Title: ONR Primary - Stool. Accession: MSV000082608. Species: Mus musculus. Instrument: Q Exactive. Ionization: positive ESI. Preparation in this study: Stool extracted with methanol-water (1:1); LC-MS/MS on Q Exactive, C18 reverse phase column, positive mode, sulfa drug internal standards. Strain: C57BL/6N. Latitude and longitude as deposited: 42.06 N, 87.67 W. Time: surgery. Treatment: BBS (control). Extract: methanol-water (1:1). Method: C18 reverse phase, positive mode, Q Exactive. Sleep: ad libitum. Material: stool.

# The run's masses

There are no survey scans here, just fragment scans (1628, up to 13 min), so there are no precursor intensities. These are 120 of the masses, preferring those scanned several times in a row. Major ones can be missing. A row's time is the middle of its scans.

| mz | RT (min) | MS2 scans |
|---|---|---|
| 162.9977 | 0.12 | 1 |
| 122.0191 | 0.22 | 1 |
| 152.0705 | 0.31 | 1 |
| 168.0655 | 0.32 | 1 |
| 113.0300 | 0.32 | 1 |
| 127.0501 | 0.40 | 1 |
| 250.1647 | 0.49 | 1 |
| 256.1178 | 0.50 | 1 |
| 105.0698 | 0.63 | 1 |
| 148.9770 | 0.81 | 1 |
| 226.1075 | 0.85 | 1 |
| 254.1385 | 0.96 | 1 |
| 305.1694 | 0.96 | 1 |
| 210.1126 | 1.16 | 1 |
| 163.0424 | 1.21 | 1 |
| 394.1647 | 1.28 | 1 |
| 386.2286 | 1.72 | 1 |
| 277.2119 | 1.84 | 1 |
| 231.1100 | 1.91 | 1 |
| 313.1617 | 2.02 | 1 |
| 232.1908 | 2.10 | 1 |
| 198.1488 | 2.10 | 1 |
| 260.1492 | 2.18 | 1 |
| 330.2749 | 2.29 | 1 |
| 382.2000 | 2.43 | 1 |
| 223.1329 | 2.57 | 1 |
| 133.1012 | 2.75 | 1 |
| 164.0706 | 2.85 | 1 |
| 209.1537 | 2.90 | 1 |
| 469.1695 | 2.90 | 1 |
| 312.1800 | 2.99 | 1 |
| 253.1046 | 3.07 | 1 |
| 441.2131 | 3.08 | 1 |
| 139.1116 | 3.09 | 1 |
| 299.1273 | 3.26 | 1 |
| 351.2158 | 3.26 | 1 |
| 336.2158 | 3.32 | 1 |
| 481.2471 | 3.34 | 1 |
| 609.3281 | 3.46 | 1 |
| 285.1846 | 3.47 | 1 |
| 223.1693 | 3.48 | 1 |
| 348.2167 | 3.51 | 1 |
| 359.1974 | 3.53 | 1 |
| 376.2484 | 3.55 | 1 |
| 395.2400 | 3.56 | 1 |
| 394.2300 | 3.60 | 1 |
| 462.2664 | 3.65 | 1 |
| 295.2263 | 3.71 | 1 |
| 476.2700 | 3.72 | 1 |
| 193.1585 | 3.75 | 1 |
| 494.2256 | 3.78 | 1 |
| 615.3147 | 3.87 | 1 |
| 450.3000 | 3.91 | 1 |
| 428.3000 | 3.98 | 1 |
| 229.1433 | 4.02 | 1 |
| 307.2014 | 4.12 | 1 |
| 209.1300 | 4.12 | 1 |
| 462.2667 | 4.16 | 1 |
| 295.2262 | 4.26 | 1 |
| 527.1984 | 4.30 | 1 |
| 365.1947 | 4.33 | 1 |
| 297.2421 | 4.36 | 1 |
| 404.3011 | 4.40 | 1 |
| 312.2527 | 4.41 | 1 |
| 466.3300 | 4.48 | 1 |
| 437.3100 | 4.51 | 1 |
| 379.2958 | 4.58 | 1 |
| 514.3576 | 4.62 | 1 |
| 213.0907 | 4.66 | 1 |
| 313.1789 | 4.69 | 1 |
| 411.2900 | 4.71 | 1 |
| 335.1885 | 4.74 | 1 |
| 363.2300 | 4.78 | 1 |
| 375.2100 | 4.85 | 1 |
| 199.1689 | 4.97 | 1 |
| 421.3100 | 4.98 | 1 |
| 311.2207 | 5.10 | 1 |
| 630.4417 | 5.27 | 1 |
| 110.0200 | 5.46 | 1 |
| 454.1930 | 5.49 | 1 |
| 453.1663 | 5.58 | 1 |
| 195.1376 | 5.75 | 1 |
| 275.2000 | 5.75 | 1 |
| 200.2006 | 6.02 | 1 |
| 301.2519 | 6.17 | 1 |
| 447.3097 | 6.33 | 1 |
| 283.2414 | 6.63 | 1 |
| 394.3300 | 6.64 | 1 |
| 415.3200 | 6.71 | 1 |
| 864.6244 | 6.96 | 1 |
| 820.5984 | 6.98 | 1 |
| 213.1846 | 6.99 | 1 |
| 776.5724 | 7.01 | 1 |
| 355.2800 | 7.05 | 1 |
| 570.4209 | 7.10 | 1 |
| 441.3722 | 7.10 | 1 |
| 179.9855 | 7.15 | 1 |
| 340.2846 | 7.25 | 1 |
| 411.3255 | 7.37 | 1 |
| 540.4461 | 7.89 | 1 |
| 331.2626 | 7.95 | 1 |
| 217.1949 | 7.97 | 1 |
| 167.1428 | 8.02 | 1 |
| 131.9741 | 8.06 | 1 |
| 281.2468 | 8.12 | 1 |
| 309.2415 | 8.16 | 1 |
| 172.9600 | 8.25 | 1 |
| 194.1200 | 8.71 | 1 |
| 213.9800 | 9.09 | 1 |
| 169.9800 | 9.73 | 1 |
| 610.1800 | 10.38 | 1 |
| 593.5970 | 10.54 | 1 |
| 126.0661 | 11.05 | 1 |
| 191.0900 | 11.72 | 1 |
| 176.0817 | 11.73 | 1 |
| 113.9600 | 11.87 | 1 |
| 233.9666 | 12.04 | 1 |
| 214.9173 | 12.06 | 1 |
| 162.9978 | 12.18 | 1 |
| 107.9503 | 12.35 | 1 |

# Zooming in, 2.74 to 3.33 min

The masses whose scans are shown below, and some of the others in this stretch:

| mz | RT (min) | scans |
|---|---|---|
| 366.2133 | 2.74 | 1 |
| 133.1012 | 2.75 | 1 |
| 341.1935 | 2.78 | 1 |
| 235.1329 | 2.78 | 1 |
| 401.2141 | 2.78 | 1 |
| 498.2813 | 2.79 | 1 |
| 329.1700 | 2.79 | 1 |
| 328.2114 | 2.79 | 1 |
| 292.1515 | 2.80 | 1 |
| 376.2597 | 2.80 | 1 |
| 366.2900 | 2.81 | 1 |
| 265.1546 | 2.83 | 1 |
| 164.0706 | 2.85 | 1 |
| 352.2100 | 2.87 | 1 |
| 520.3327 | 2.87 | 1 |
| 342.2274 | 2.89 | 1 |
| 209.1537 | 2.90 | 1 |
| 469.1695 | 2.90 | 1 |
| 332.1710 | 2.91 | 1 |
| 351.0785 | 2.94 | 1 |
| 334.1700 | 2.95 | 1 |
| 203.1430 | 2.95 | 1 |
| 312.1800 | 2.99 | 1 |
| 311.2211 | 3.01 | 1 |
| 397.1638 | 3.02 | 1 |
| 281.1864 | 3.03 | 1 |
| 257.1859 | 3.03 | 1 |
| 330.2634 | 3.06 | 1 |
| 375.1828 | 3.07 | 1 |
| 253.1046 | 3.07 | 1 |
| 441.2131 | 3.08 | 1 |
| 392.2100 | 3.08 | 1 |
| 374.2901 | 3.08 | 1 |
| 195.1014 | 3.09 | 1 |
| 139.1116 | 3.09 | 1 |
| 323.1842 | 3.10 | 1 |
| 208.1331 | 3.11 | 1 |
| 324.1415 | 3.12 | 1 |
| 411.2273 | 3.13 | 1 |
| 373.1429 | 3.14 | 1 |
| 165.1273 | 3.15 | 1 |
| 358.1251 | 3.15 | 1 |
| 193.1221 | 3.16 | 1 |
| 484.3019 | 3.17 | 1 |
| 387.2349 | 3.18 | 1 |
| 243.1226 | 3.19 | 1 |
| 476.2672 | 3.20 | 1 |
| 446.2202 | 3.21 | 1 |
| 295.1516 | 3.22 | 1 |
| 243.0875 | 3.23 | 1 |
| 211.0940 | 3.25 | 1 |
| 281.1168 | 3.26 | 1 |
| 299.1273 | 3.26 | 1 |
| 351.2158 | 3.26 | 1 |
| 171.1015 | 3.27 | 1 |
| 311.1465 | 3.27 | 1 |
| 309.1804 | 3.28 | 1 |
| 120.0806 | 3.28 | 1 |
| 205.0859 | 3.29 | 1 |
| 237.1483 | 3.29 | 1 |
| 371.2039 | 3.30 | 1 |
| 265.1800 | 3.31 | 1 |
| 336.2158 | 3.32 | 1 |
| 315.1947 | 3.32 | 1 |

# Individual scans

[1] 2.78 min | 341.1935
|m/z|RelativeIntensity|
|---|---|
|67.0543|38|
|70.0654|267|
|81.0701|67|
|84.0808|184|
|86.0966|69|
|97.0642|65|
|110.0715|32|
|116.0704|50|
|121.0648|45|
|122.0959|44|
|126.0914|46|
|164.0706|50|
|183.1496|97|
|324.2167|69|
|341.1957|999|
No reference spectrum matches. No formula scored well. Fragments with one fitting formula: 126.0914 C7H12NO+, 122.0959 C8H12N+, 121.0648 C8H9O+, 116.0704 C5H10NO2+, 86.0966 C5H12N+, 84.0808 C5H10N+, 81.0701 C6H9+, 70.0654 C4H8N+, 67.0543 C5H7+.

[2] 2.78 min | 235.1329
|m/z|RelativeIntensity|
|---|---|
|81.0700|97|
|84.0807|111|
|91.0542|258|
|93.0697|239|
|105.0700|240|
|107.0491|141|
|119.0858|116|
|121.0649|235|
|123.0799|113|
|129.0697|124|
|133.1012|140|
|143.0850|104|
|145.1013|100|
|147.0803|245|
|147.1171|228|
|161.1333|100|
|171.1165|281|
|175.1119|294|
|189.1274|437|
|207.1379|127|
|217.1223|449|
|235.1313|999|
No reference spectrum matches. No formula scored well. Neutral losses: H2O to 217.1223, CH2O2 to 189.1274, C2H4O2 to 175.1119, CH2O2 + H2O to 171.1165. Fragments with one fitting formula: 171.1165 C13H15+, 147.1171 C11H15+, 145.1013 C11H13+, 143.0850 C11H11+, 133.1012 C10H13+, 129.0697 C10H9+, 121.0649 C8H9O+, 119.0858 C9H11+, 107.0491 C7H7O+, 105.0700 C8H9+, 93.0697 C7H9+, 91.0542 C7H7+, 84.0807 C5H10N+, 81.0700 C6H9+.

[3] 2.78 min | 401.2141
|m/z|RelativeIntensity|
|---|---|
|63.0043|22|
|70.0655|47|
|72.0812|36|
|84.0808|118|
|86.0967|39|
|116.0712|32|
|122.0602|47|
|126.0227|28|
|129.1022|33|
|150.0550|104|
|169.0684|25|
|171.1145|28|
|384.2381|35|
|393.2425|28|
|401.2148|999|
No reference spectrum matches. No formula scored well. Fragments with one fitting formula: 129.1022 C6H13N2O+, 122.0602 C7H8NO+, 116.0712 C5H10NO2+, 86.0967 C5H12N+, 84.0808 C5H10N+, 72.0812 C4H10N+, 70.0655 C4H8N+.

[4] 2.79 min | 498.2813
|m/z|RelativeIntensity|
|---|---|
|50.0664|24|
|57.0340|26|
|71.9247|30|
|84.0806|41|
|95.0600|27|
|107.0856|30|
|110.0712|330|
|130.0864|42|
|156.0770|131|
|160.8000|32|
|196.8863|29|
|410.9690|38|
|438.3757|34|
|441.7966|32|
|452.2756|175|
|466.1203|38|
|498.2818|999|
Best ion formula, uncertain: C24H40N3O8+. Class: Carboxylic acids and derivatives. A better scan would help confirm this.
Peaks:
- 57.0340 C3H5O+
- 84.0806 C5H10N+
- 95.0600 C5H7N2+
- 107.0856 C8H11+
- 110.0712 C5H8N3+
- 130.0864 C6H12NO2+
- 156.0770 C6H10N3O2+
- 452.2756 C23H38N3O6+ (CH2O2 lost)
- 498.2818 precursor

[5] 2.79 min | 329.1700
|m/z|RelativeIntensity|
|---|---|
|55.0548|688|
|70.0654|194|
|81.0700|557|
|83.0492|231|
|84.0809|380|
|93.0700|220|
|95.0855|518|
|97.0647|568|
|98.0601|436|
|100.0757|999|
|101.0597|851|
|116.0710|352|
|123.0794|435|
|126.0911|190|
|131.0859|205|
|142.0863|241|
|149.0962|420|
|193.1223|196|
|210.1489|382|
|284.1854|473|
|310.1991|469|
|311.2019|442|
Best ion formula, uncertain: C15H25N2O6+.
Peaks:
- 55.0548 C4H7+
- 70.0654 C4H8N+
- 81.0700 C6H9+
- 83.0492 C5H7O+
- 84.0809 C5H10N+
- 93.0700 C7H9+
- 95.0855 C7H11+
- 97.0647 C6H9O+
- 98.0601 C5H8NO+
- 100.0757 C5H10NO+
- 101.0597 C5H9O2+
- 116.0710 C5H10NO2+
- 123.0794 C8H11O+
- 126.0911 C7H12NO+
- 131.0859 C10H11+ (C5H14N2O6 lost)
- 142.0863 C7H12NO2+ (C8H13NO4 lost)
- 149.0962 C10H13O+ (C5H12N2O5 lost)
- 193.1223 C12H17O2+ (C3H8N2O4 lost)
- 210.1489 C12H20NO2+ (C3H5NO4 lost)
Ranked candidates for C15H24N2O6 [M+H]+:
- COC1(C)C(C)(N2C=CCC(=O)NC2=O)OC(C)(CO)C1(C)O (0.10)
- not listed (0.90)

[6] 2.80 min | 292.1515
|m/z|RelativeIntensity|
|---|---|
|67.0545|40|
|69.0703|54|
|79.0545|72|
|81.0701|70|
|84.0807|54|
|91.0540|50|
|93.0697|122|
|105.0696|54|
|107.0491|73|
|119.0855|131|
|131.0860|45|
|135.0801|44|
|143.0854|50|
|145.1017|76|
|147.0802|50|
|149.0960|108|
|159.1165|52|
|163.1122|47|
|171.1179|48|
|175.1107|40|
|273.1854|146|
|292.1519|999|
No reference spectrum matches. No formula scored well. Fragments with one fitting formula: 163.1122 C11H15O+, 149.0960 C10H13O+, 119.0855 C9H11+, 107.0491 C7H7O+, 105.0696 C8H9+, 93.0697 C7H9+, 91.0540 C7H7+, 84.0807 C5H10N+, 81.0701 C6H9+, 79.0545 C6H7+, 69.0703 C5H9+, 67.0545 C5H7+.

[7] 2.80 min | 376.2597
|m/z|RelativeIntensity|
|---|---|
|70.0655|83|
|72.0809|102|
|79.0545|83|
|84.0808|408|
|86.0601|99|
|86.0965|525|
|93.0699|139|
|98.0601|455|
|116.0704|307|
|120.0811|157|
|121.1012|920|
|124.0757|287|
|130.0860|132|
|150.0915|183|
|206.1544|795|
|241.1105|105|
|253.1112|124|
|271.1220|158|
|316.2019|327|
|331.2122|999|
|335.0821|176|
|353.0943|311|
Best ion formula, uncertain: C21H34N3O3+. This ion alone may not settle the call.
Peaks:
- 70.0655 C4H8N+
- 72.0809 C4H10N+
- 79.0545 C6H7+
- 84.0808 C5H10N+
- 86.0601 C4H8NO+
- 86.0965 C5H12N+
- 93.0699 C7H9+
- 98.0601 C5H8NO+
- 116.0704 C5H10NO2+
- 120.0811 C8H10N+
- 121.1012 C9H13+
- 124.0757 C7H10NO+
- 130.0860 C6H12NO2+
- 150.0915 C9H12NO+
- 206.1544 C13H20NO+ (C8H14N2O2 lost)
- 316.2019 C18H26N3O2+ (C3H8O lost)

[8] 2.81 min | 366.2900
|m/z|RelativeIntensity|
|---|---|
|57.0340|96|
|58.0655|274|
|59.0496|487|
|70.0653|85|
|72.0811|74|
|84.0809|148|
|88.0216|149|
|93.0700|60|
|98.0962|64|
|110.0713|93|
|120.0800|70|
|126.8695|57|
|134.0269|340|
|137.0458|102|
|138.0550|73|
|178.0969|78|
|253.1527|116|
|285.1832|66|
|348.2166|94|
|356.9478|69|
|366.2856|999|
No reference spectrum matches. No formula scored well. Fragments with one fitting formula: 138.0550 C7H8NO2+, 137.0458 C5H5N4O+, 110.0713 C5H8N3+, 98.0962 C6H12N+, 93.0700 C7H9+, 84.0809 C5H10N+, 72.0811 C4H10N+, 70.0653 C4H8N+, 59.0496 C3H7O+, 58.0655 C3H8N+, 57.0340 C3H5O+.

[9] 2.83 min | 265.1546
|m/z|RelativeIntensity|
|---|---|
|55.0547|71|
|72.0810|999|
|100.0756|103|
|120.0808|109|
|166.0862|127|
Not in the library, but it fragments like H-Leu-Phe-OH (CC(C)CC(N)C(=O)NC(Cc1ccccc1)C(=O)O) offset by -14.0157 = -CH2. Likely C14H20N2O3, observed as [M+H]+. Most simply one CH2 fewer (demethylated form or lower homolog), position undetermined. The formula is firmer than the structure.
Peaks:
- 55.0547 C4H7+
- 72.0810 C4H10N+ (C10H11NO3 lost)
- 120.0808 C8H10N+ (C6H11NO3 lost)
- 166.0862 C9H12NO2+ (C5H9NO lost)

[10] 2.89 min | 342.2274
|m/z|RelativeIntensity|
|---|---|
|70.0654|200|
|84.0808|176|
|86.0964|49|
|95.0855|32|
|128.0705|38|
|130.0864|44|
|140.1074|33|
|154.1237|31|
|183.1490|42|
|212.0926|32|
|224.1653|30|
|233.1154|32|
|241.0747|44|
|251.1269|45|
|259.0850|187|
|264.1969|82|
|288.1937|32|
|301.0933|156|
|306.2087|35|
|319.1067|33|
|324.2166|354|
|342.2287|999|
Ion formula C18H32NO5+; adduct and structure open.
Peaks:
- 70.0654 C4H8N+
- 84.0808 C5H10N+
- 86.0964 C5H12N+
- 95.0855 C7H11+
- 128.0705 C6H10NO2+
- 130.0864 C6H12NO2+
- 140.1074 C8H14NO+
- 212.0926 C10H14NO4+ (C8H18O lost)
- 224.1653 C13H22NO2+ (C5H10O3 lost)
- 264.1969 C16H26NO2+ (C2H6O3 lost)
- 324.2166 C18H30NO4+ (H2O lost)
- 342.2287 precursor

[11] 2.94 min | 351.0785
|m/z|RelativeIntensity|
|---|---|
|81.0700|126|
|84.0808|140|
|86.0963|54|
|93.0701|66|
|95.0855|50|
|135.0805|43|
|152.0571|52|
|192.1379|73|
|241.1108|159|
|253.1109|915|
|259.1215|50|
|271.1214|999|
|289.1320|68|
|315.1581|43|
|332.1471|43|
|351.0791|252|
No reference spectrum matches. Tentative formulas, best first: C11H19N4O5S2+ 0.09. Neutral losses: SO3 to 271.1214. Fragments with one fitting formula: 93.0701 C7H9+, 86.0963 C5H12N+, 84.0808 C5H10N+, 81.0700 C6H9+.

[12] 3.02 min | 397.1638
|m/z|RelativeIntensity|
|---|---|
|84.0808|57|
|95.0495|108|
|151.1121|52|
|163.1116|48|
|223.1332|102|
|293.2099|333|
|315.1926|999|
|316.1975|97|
Best ion formula, uncertain: C23H25O6+. A better scan would help confirm this. Much of the strong signal is not assigned to this ion.

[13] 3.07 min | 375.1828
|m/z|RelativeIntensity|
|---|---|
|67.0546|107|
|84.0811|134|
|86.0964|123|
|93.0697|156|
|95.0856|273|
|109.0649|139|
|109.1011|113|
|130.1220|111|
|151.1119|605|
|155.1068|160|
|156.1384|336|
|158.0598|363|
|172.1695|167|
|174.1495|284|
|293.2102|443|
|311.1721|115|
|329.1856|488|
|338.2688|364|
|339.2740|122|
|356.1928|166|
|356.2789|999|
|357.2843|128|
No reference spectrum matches. No formula scored well. Fragments with one fitting formula: 174.1495 C9H20NO2+, 172.1695 C10H22NO+, 156.1384 C9H18NO+, 155.1068 C9H15O2+, 151.1119 C10H15O+, 109.1011 C8H13+, 109.0649 C7H9O+, 95.0856 C7H11+, 93.0697 C7H9+, 86.0964 C5H12N+, 84.0811 C5H10N+, 67.0546 C5H7+.

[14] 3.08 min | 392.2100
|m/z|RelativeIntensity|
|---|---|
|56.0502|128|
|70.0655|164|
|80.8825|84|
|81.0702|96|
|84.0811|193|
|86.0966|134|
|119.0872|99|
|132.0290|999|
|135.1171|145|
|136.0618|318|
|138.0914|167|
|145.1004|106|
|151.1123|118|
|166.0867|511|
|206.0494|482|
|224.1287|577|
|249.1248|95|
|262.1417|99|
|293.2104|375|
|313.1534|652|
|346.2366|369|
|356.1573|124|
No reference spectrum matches. No formula scored well. Fragments with one fitting formula: 166.0867 C9H12NO2+, 151.1123 C10H15O+, 138.0914 C8H12NO+, 136.0618 C5H6N5+, 135.1171 C10H15+, 86.0966 C5H12N+, 84.0811 C5H10N+, 81.0702 C6H9+, 70.0655 C4H8N+.

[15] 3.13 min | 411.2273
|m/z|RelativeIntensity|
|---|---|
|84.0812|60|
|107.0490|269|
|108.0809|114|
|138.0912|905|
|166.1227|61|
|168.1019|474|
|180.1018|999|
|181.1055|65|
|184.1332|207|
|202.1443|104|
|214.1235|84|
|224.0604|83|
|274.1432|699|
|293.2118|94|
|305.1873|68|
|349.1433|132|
C24H31N2O4+; most likely C24H30N2O4 as [M+H]+. No structure assigned.
Peaks:
- 84.0812 C5H10N+
- 107.0490 C7H7O+
- 108.0809 C7H10N+
- 138.0912 C8H12NO+
- 166.1227 C10H16NO+
- 168.1019 C9H14NO2+
- 180.1018 C10H14NO2+
- 184.1332 C10H18NO2+
- 202.1443 C10H20NO3+
- 214.1235 C14H16NO+ (C10H15NO3 lost)
- 274.1432 C16H20NO3+ (C8H11NO lost)

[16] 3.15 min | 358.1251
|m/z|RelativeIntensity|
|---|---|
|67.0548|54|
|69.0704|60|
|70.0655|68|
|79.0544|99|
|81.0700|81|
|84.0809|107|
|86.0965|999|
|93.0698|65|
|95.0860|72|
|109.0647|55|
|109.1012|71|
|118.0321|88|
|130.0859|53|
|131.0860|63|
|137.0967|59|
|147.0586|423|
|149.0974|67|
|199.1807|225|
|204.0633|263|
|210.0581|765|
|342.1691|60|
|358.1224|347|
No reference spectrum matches. Tentative formulas, best first: C15H24N3O3S2+ 0.38. Fragments with one fitting formula: 137.0967 C9H13O+, 131.0860 C10H11+, 109.1012 C8H13+, 109.0647 C7H9O+, 95.0860 C7H11+, 93.0698 C7H9+, 86.0965 C5H12N+, 84.0809 C5H10N+, 81.0700 C6H9+, 79.0544 C6H7+, 70.0655 C4H8N+, 69.0704 C5H9+, 67.0548 C5H7+.

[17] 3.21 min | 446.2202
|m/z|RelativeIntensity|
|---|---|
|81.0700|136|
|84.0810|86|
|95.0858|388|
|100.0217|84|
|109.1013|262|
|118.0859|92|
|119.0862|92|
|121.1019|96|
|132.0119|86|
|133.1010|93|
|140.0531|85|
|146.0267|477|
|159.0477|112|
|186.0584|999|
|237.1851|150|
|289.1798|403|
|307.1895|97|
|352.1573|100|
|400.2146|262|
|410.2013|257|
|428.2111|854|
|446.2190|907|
C21H36NO7S+; most likely C21H35NO7S as [M+H]+. No structure assigned.
Peaks:
- 81.0700 C6H9+
- 84.0810 C5H10N+
- 95.0858 C7H11+
- 100.0217 C4H6NS+
- 109.1013 C8H13+
- 118.0859 C5H12NO2+
- 119.0862 C9H11+
- 121.1019 C9H13+
- 132.0119 C4H6NO2S+
- 133.1010 C10H13+
- 140.0531 C7H10NS+
- 146.0267 C5H8NO2S+
- 159.0477 C7H11O2S+
- 186.0584 C8H12NO2S+
- 237.1851 C15H25O2+
- 289.1798 C18H25O3+
- 307.1895 C18H27O4+ (C3H9NO3S lost)
- 352.1573 C18H26NO4S+
- 400.2146 C20H34NO5S+ (CH2O2 lost)
- 428.2111 C21H34NO6S+ (H2O lost)
- 446.2190 precursor

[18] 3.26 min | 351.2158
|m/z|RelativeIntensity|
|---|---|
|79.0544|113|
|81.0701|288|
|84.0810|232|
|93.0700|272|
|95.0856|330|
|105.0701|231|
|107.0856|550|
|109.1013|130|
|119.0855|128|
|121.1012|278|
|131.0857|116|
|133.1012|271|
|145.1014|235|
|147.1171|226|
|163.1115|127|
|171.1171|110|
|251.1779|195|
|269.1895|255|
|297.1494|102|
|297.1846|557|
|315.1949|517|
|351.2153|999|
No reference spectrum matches. No formula scored well. Neutral losses: 2 H2O to 315.1949, 3 H2O to 297.1846. Fragments with one fitting formula: 171.1171 C13H15+, 163.1115 C11H15O+, 147.1171 C11H15+, 145.1014 C11H13+, 133.1012 C10H13+, 131.0857 C10H11+, 121.1012 C9H13+, 119.0855 C9H11+, 109.1013 C8H13+, 107.0856 C8H11+, 105.0701 C8H9+, 95.0856 C7H11+, 93.0700 C7H9+, 84.0810 C5H10N+, 81.0701 C6H9+, 79.0544 C6H7+.

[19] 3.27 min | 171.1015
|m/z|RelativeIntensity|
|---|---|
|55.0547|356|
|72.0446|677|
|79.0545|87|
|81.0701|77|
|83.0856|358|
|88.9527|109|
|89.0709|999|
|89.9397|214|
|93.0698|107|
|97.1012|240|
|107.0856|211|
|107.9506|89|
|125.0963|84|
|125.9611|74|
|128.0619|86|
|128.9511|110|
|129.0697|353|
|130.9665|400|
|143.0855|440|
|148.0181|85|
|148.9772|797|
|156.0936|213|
Ion formula C9H15O3+; adduct and structure open. A better scan would help confirm this.

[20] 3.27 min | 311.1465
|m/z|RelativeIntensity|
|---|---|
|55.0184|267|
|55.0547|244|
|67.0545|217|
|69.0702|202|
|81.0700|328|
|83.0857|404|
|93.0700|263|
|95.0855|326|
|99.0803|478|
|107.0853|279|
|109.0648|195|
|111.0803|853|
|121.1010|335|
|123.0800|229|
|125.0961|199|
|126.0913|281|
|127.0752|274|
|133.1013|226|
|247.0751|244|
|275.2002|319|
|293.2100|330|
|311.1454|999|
C14H24NaO6+; most likely C14H24O6 as [M+Na]+. No structure assigned. A better scan would help confirm this.
Peaks:
- 55.0184 C3H3O+
- 55.0547 C4H7+
- 67.0545 C5H7+
- 69.0702 C5H9+
- 81.0700 C6H9+
- 83.0857 C6H11+
- 93.0700 C7H9+
- 95.0855 C7H11+
- 99.0803 C6H11O+
- 107.0853 C8H11+
- 109.0648 C7H9O+
- 111.0803 C7H11O+
- 121.1010 C9H13+ (C5H11NaO6 lost)
- 123.0800 C8H11O+ (C6H13NaO5 lost)
- 125.0961 C8H13O+ (C6H11NaO5 lost)
- 127.0752 C7H11O2+ (C7H13NaO4 lost)
- 133.1013 C10H13+
- 311.1454 precursor

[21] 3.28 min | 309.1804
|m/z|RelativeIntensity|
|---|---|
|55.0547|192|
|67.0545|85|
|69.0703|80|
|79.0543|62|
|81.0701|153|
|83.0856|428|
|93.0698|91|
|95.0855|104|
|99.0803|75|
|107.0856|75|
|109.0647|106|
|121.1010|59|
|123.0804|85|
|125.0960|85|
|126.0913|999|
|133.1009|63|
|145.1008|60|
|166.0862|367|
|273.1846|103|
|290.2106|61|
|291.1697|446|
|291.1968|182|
Best ion formula, uncertain: C16H25N2O4+. This spectrum alone may not be enough to confirm it.
Peaks:
- 55.0547 C4H7+
- 67.0545 C5H7+
- 69.0703 C5H9+
- 79.0543 C6H7+
- 81.0701 C6H9+
- 83.0856 C6H11+
- 93.0698 C7H9+
- 95.0855 C7H11+
- 99.0803 C6H11O+
- 107.0856 C8H11+
- 109.0647 C7H9O+
- 121.1010 C9H13+ (C7H12N2O4 lost)
- 123.0804 C8H11O+ (C8H14N2O3 lost)
- 125.0960 C8H13O+ (C8H12N2O3 lost)
- 126.0913 C7H12NO+ (C9H13NO3 lost)
- 133.1009 C10H13+ (C6H12N2O4 lost)
- 145.1008 C11H13+ (C5H12N2O4 lost)
- 166.0862 C9H12NO2+ (C7H13NO2 lost)
- 291.1697 C16H23N2O3+ (H2O lost)

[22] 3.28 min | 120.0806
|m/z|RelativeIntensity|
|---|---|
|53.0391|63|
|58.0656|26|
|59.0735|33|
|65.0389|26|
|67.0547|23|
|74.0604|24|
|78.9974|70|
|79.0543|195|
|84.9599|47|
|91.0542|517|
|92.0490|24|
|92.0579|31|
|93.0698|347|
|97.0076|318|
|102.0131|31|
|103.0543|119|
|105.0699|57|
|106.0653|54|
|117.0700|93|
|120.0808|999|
Best ion formula, uncertain: C8H10N+. Possibly formed in the source.
Peaks:
- 53.0391 C4H5+ (C4H5N lost)
- 65.0389 C5H5+ (C3H5N lost)
- 67.0547 C5H7+ (C3H3N lost)
- 79.0543 C6H7+ (C2H3N lost)
- 91.0542 C7H7+ (CH3N lost)
- 92.0490 C6H6N+ (C2H4 lost)
- 93.0698 C7H9+ (HCN lost)
- 103.0543 C8H7+ (NH3 lost)
- 106.0653 C7H8N+ (CH2 lost)
- 120.0808 precursor

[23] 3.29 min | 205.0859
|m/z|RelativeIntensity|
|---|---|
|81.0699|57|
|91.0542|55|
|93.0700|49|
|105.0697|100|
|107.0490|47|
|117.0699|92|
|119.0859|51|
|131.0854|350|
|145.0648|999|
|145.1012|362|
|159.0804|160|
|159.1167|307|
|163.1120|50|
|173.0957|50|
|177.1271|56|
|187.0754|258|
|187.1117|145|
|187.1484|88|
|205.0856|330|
Ion formula C12H13O3+; adduct and structure open. A better scan would help confirm this.
Peaks:
- 81.0699 C6H9+ (C6H4O3 lost)
- 91.0542 C7H7+ (C5H6O3 lost)
- 93.0700 C7H9+ (C5H4O3 lost)
- 105.0697 C8H9+ (C4H4O3 lost)
- 107.0490 C7H7O+ (C5H6O2 lost)
- 117.0699 C9H9+ (C3H4O3 lost)
- 119.0859 C9H11+ (C3H2O3 lost)
- 131.0854 C10H11+ (C2H2O3 lost)
- 145.0648 C10H9O+ (C2H4O2 lost)
- 159.0804 C11H11O+ (CH2O2 lost)
- 187.0754 C12H11O2+ (H2O lost)
- 205.0856 precursor

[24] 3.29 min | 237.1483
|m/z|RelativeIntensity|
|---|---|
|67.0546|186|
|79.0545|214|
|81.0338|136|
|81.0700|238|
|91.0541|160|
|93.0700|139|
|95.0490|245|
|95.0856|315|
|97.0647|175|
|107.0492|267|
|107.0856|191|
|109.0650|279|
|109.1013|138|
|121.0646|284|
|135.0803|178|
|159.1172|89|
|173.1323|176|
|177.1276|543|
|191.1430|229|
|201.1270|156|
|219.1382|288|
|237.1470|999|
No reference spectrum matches. No formula scored well. Neutral losses: H2O to 219.1382, CH2O2 to 191.1430, C2H4O2 to 177.1276, CH2O2 + H2O to 173.1323. Fragments with one fitting formula: 173.1323 C13H17+, 159.1172 C12H15+, 135.0803 C9H11O+, 121.0646 C8H9O+, 109.1013 C8H13+, 109.0650 C7H9O+, 107.0856 C8H11+, 107.0492 C7H7O+, 97.0647 C6H9O+, 95.0856 C7H11+, 95.0490 C6H7O+, 93.0700 C7H9+, 91.0541 C7H7+, 81.0700 C6H9+, 81.0338 C5H5O+, 79.0545 C6H7+, 67.0546 C5H7+.

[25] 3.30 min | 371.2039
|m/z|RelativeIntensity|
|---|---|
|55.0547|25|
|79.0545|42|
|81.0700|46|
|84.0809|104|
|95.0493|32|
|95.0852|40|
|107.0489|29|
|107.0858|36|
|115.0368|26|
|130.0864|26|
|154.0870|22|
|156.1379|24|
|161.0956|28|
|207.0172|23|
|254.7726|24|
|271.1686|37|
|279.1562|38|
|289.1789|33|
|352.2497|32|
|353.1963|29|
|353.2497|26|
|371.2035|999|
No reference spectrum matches. No formula scored well. Fragments with one fitting formula: 130.0864 C6H12NO2+, 107.0858 C8H11+, 107.0489 C7H7O+, 95.0852 C7H11+, 95.0493 C6H7O+, 84.0809 C5H10N+, 81.0700 C6H9+, 79.0545 C6H7+, 55.0547 C4H7+.

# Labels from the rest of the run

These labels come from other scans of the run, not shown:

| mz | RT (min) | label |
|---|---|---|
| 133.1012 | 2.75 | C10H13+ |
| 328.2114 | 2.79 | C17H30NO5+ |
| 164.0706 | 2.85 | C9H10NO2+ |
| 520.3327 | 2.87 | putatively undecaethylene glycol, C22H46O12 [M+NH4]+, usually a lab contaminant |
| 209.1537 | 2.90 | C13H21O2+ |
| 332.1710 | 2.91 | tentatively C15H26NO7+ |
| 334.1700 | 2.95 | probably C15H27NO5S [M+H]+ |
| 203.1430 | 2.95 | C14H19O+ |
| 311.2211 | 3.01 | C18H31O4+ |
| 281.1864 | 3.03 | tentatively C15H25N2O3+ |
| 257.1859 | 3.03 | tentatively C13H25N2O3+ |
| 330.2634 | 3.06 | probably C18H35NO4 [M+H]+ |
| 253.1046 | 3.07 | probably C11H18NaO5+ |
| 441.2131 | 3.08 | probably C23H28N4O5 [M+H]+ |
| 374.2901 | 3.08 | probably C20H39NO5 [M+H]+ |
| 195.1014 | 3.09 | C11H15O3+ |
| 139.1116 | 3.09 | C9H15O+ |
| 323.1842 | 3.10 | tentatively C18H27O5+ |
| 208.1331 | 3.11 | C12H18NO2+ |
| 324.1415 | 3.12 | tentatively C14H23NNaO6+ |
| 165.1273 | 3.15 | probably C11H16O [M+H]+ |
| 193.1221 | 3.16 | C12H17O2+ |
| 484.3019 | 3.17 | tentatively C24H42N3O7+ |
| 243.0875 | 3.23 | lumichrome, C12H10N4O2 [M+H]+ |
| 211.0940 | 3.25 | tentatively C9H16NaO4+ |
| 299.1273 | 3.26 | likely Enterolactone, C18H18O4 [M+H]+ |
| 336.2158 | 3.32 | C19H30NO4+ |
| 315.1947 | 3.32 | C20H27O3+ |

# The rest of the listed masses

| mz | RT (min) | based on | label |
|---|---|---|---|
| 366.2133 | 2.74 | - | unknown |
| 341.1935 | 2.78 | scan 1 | unknown |
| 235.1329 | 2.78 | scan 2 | unknown |
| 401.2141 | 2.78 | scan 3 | unknown |
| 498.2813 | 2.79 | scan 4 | tentatively C24H40N3O8+ |
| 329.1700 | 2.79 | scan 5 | tentatively C15H25N2O6+ |
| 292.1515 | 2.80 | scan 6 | unknown |
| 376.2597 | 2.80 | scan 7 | tentatively C21H34N3O3+ |
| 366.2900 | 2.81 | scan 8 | unknown |
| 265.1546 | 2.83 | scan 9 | probably C14H20N2O3 [M+H]+ |
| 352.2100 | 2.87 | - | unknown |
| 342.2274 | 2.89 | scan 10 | C18H32NO5+ |
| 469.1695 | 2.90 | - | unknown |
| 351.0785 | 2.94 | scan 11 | unknown |
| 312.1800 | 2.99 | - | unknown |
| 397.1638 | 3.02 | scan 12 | tentatively C23H25O6+ (the spectrum may be mixed) |
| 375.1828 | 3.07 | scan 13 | unknown |
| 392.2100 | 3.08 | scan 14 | unknown |
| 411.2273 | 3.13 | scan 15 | probably C24H30N2O4 [M+H]+ |
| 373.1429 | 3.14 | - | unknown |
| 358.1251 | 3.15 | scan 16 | unknown |
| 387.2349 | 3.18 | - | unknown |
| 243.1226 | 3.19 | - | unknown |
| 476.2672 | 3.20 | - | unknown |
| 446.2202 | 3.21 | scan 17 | probably C21H35NO7S [M+H]+ |
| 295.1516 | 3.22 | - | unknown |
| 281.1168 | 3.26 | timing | probably [M+H-H2O]+ of the molecule that gives 299.1273 (likely Enterolactone) |
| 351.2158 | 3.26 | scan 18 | unknown |
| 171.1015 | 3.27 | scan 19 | probably C9H15O3+ |
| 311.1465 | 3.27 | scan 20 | probably C14H24O6 [M+Na]+ |
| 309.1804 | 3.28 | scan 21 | tentatively C16H25N2O4+ |
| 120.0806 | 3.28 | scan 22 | tentatively C8H10N+ |
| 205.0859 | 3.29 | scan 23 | probably C12H13O3+ |
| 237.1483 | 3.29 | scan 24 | unknown |
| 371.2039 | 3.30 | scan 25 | unknown |
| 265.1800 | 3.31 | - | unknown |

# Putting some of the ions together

- At 3.26 min, 2 masses probably come from one molecule, likely Enterolactone (C18H18O4): 299.1273 [M+H]+ and 281.1168 [M+H-H2O]+.